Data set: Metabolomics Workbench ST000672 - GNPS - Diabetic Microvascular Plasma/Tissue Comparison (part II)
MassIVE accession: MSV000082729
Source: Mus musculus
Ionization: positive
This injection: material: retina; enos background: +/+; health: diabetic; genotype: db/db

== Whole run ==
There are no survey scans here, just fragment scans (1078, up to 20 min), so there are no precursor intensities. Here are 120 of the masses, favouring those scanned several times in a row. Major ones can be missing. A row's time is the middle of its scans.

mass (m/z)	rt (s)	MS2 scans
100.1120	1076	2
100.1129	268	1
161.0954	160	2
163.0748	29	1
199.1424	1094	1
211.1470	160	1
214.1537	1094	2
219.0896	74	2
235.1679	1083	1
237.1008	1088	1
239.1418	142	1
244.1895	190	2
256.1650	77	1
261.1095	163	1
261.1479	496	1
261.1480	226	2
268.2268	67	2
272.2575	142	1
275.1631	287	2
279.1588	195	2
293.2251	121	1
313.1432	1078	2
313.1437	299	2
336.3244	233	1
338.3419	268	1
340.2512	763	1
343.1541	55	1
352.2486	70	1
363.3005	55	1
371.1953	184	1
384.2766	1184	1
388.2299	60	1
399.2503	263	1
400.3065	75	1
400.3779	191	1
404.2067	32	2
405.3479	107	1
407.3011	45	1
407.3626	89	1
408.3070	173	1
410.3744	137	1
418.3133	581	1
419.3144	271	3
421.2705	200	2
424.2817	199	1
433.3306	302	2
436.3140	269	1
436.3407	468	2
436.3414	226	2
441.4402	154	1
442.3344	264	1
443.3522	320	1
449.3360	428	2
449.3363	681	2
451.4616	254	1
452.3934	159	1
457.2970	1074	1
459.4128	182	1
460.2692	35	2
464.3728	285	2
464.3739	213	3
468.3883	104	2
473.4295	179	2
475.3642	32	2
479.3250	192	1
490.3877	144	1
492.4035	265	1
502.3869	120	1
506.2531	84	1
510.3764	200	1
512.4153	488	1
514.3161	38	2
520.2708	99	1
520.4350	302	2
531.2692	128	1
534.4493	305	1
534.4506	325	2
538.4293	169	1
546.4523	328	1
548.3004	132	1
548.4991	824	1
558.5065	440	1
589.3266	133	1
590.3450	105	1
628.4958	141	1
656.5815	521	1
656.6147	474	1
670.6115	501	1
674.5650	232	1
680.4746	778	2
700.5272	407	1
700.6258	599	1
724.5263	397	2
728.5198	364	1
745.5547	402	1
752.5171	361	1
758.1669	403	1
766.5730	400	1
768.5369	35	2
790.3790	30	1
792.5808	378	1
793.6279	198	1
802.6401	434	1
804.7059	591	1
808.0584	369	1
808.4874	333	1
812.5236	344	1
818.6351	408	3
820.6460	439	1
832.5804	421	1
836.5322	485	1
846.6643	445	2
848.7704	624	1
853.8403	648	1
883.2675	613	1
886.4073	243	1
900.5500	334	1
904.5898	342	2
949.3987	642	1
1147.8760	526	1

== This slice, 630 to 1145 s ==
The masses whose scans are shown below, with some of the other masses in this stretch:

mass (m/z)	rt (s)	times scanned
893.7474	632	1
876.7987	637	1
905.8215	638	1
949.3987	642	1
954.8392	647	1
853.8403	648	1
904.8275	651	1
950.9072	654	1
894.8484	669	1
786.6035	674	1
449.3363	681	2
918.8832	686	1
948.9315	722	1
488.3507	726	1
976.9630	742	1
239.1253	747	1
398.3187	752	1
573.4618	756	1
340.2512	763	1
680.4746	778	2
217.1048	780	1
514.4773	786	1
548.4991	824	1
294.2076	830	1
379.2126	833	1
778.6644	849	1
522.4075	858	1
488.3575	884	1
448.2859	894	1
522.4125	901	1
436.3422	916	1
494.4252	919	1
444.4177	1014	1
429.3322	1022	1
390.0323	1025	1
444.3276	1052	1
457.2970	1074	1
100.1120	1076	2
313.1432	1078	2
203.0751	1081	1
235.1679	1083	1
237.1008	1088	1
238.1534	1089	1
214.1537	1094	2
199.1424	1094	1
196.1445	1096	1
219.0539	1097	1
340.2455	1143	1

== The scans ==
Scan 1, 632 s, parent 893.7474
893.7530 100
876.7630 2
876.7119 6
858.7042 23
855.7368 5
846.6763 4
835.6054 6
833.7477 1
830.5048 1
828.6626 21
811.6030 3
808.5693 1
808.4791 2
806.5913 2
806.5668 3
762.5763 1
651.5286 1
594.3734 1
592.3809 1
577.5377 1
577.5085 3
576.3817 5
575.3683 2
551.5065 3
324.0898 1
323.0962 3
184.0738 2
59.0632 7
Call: Ion formula probably C56H102NaO6+. Another ion of the same compound would help confirm this.

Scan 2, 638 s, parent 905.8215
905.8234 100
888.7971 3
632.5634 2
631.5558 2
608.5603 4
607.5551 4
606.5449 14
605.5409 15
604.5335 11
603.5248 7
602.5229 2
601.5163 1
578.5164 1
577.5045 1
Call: Ion formula probably C56H109N2O6+. Another ion of the same compound would help confirm this. Confidence 0.60.
Peaks:
  905.8234 = C56H109N2O6+ precursor
  888.7971 = C56H106NO6+ (loss of NH3)
  632.5634 = C40H74NO4+
  631.5558 = C40H73NO4+•
  608.5603 = C38H74NO4+
  606.5449 = C38H72NO4+
  605.5409 = C38H71NO4+•
  604.5335 = C38H70NO4+
  603.5248 = C38H69NO4+•
  601.5163 = C34H69N2O6+
  578.5164 = C36H68NO4+

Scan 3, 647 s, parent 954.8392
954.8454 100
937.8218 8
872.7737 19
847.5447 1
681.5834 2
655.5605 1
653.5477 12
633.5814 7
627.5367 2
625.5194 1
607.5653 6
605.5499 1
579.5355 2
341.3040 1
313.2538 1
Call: Ion formula C61H112NO6+; adduct and structure open. Confidence 0.99. Class: Glycerolipids.
Peaks:
  954.8454 = C61H112NO6+ precursor
  937.8218 = C61H109O6+ (loss of NH3)
  872.7737 = C55H102NO6+ (loss of C6H10)
  681.5834 = C45H77O4+
  655.5605 = C43H75O4+
  653.5477 = C43H73O4+
  633.5814 = C41H77O4+
  627.5367 = C41H71O4+
  625.5194 = C41H69O4+
  607.5653 = C39H75O4+
  605.5499 = C39H73O4+
  579.5355 = C37H71O4+
  341.3040 = C21H41O3+
  313.2538 = C22H33O+

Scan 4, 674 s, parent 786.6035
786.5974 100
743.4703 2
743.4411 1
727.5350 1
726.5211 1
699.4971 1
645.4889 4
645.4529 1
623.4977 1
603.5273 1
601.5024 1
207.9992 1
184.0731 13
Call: Ion formula C44H85NO8P+; adduct and structure open. Confidence 0.93. Class: Glycerophospholipids.
Peaks:
  786.5974 = C44H85NO8P+ precursor
  699.4971 = C39H72O8P+ (loss of C5H13N)
  645.4889 = C36H70O7P+
  645.4529 = C35H66O8P+
  207.9992 = C5H7NO6P+
  184.0731 = C5H15NO4P+

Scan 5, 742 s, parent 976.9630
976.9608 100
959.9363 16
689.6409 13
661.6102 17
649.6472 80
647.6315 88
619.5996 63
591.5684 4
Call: Ion formula probably C63H126NO5+.
Peaks:
  976.9608 = C63H126NO5+ precursor
  959.9363 = C63H123O5+ (loss of NH3)
  649.6472 = C43H85O3+
  647.6315 = C43H83O3+
  619.5996 = C41H79O3+
  591.5684 = C39H75O3+

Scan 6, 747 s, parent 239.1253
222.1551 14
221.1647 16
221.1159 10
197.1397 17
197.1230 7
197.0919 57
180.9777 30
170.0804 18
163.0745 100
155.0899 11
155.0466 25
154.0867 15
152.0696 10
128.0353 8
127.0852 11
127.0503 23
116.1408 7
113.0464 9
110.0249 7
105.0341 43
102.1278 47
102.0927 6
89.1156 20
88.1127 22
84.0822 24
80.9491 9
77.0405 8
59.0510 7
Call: Small ions: 102.1278 C6H16N+.

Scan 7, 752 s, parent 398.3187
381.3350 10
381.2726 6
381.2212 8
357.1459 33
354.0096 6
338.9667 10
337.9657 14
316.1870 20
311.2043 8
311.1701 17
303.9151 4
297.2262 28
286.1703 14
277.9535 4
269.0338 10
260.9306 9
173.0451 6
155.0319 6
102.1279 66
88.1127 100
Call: Small ions: 102.1279 C6H16N+, 88.1127 C5H14N+.

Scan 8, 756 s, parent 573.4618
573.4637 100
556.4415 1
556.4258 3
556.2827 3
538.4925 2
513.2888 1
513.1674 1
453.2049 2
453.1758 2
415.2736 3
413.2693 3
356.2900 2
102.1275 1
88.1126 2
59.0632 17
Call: Small ions: 102.1275 C6H16N+, 88.1126 C5H14N+.

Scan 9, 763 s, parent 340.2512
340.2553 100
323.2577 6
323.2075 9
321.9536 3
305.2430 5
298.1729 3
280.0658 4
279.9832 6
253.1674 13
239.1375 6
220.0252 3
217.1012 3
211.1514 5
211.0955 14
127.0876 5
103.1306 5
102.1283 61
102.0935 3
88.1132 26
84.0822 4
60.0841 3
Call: Small ions: 127.0876 C6H11N2O+, 102.1283 C6H16N+, 88.1132 C5H14N+.

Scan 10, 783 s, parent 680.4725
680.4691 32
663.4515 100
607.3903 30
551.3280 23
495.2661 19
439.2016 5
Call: [M+NH4]+ of C42H63O4P; probably Tris(2,4-di-tert-butylphenyl)phosphate, CC(C)(C)c1ccc(OP(=O)(Oc2ccc(C(C)(C)C)cc2C(C)(C)C)Oc2ccc(C(C)(C)C)cc2C(C)(C)C)c(C(C)(C)C)c1 or a near isomer. Confidence 0.78. Class: Organic phosphoric acids and derivatives.
Candidates for C42H63O4P [M+NH4]+, with the chance of each:
  Tris(2,4-di-tert-butylphenyl)phosphate, CC(C)(C)c1ccc(OP(=O)(Oc2ccc(C(C)(C)C)cc2C(C)(C)C)Oc2ccc(C(C)(C)C)cc2C(C)(C)C)c(C(C)(C)C)c1, p=0.36
  tris(3,5-ditert-butylphenyl) phosphate, CC(C)(C)c1cc(OP(=O)(Oc2cc(C(C)(C)C)cc(C(C)(C)C)c2)Oc2cc(C(C)(C)C)cc(C(C)(C)C)c2)cc(C(C)(C)C)c1, p=0.04
  not listed, p=0.60
Peaks:
  663.4515 = C42H64O4P+ (loss of NH3)
  607.3903 = C38H56O4P+ (loss of C4H11N)
  551.3280 = C34H48O4P+
  495.2661 = C30H40O4P+
  439.2016 = C26H32O4P+

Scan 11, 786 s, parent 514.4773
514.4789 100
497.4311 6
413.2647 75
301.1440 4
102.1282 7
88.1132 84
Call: Small ions: 102.1282 C6H16N+, 88.1132 C5H14N+.

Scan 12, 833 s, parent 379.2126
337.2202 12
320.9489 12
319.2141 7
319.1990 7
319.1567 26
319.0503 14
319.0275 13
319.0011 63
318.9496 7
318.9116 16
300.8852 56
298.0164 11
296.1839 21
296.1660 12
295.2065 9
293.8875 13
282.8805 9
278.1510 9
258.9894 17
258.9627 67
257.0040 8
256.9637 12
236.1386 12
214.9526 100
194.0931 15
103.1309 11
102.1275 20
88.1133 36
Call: Small ions: 102.1275 C6H16N+, 88.1133 C5H14N+.

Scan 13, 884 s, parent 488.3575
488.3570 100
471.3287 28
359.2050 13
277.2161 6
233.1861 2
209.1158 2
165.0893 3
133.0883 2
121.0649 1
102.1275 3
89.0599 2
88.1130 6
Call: Ion formula C26H50NO7+; adduct and structure open. Confidence 0.99. Class: Benzene and substituted derivatives.
Peaks:
  488.3570 = C26H50NO7+ precursor
  471.3287 = C26H47O7+ (loss of NH3)
  359.2050 = C18H31O7+
  209.1158 = C12H17O3+
  121.0649 = C8H9O+

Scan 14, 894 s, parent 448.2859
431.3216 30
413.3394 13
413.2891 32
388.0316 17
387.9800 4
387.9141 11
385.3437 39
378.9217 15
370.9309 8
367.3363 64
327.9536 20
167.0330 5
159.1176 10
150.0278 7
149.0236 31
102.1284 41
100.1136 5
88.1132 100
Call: Small ions: 159.1176 C12H15+, 102.1284 C6H16N+, 88.1132 C5H14N+.

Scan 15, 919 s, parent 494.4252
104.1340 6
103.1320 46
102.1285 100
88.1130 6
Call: Small ions: 102.1285 C6H16N+, 88.1130 C5H14N+.

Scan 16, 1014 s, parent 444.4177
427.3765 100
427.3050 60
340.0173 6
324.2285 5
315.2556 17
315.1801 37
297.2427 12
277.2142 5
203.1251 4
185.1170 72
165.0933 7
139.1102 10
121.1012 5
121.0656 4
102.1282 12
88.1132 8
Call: Small ions: 121.1012 C9H13+, 102.1282 C6H16N+, 88.1132 C5H14N+.

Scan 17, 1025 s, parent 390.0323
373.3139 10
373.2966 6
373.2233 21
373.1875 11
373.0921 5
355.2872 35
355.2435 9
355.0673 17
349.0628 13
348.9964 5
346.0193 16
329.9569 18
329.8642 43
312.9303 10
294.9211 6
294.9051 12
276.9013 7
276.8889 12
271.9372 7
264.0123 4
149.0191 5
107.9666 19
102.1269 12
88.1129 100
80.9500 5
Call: Small ions: 102.1269 C6H16N+, 88.1129 C5H14N+.

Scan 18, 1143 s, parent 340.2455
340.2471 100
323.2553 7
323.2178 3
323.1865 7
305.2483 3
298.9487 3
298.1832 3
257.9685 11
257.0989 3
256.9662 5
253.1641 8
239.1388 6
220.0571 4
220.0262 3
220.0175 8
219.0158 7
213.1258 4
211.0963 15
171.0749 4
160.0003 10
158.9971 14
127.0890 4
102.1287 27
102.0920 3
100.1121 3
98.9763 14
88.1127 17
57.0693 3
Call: Mass differences fit NH3 to 323.2178. Small ions: 102.1287 C6H16N+, 102.0920 C5H12NO+, 100.1121 C6H14N+, 88.1127 C5H14N+, 57.0693 C4H9+.

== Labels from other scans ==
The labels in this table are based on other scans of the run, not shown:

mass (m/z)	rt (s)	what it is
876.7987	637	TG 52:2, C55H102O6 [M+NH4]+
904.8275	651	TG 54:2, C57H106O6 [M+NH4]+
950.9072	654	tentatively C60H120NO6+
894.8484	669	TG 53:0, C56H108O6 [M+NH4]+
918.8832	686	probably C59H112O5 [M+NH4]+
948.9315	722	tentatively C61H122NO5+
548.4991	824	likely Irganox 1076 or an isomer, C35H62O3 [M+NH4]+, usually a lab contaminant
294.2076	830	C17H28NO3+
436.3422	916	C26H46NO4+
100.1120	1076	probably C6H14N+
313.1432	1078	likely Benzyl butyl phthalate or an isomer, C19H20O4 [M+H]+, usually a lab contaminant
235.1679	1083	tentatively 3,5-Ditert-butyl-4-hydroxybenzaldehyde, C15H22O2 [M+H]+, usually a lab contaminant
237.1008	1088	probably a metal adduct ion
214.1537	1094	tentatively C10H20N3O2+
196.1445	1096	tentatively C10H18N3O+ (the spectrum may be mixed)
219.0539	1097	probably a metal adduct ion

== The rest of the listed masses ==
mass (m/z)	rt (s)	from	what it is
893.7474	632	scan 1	tentatively C56H102NaO6+
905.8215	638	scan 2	tentatively C56H109N2O6+
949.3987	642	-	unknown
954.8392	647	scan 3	C61H112NO6+
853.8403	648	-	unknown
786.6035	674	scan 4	C44H85NO8P+
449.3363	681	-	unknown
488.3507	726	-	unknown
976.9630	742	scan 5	tentatively C63H126NO5+
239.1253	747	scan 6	unknown
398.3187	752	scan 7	unknown
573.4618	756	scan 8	unknown
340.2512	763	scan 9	unknown
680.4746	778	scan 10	likely Tris(2,4-di-tert-butylphenyl)phosphate or an isomer, C42H63O4P [M+NH4]+, usually a lab contaminant
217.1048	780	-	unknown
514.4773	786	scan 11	unknown
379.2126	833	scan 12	unknown
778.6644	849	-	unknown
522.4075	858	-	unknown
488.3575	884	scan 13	C26H50NO7+
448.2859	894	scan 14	unknown
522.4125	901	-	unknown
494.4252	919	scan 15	unknown
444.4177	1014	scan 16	unknown
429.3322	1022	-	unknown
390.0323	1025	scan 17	unknown
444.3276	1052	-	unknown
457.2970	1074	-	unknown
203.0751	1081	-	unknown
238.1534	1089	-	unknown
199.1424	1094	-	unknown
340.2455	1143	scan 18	unknown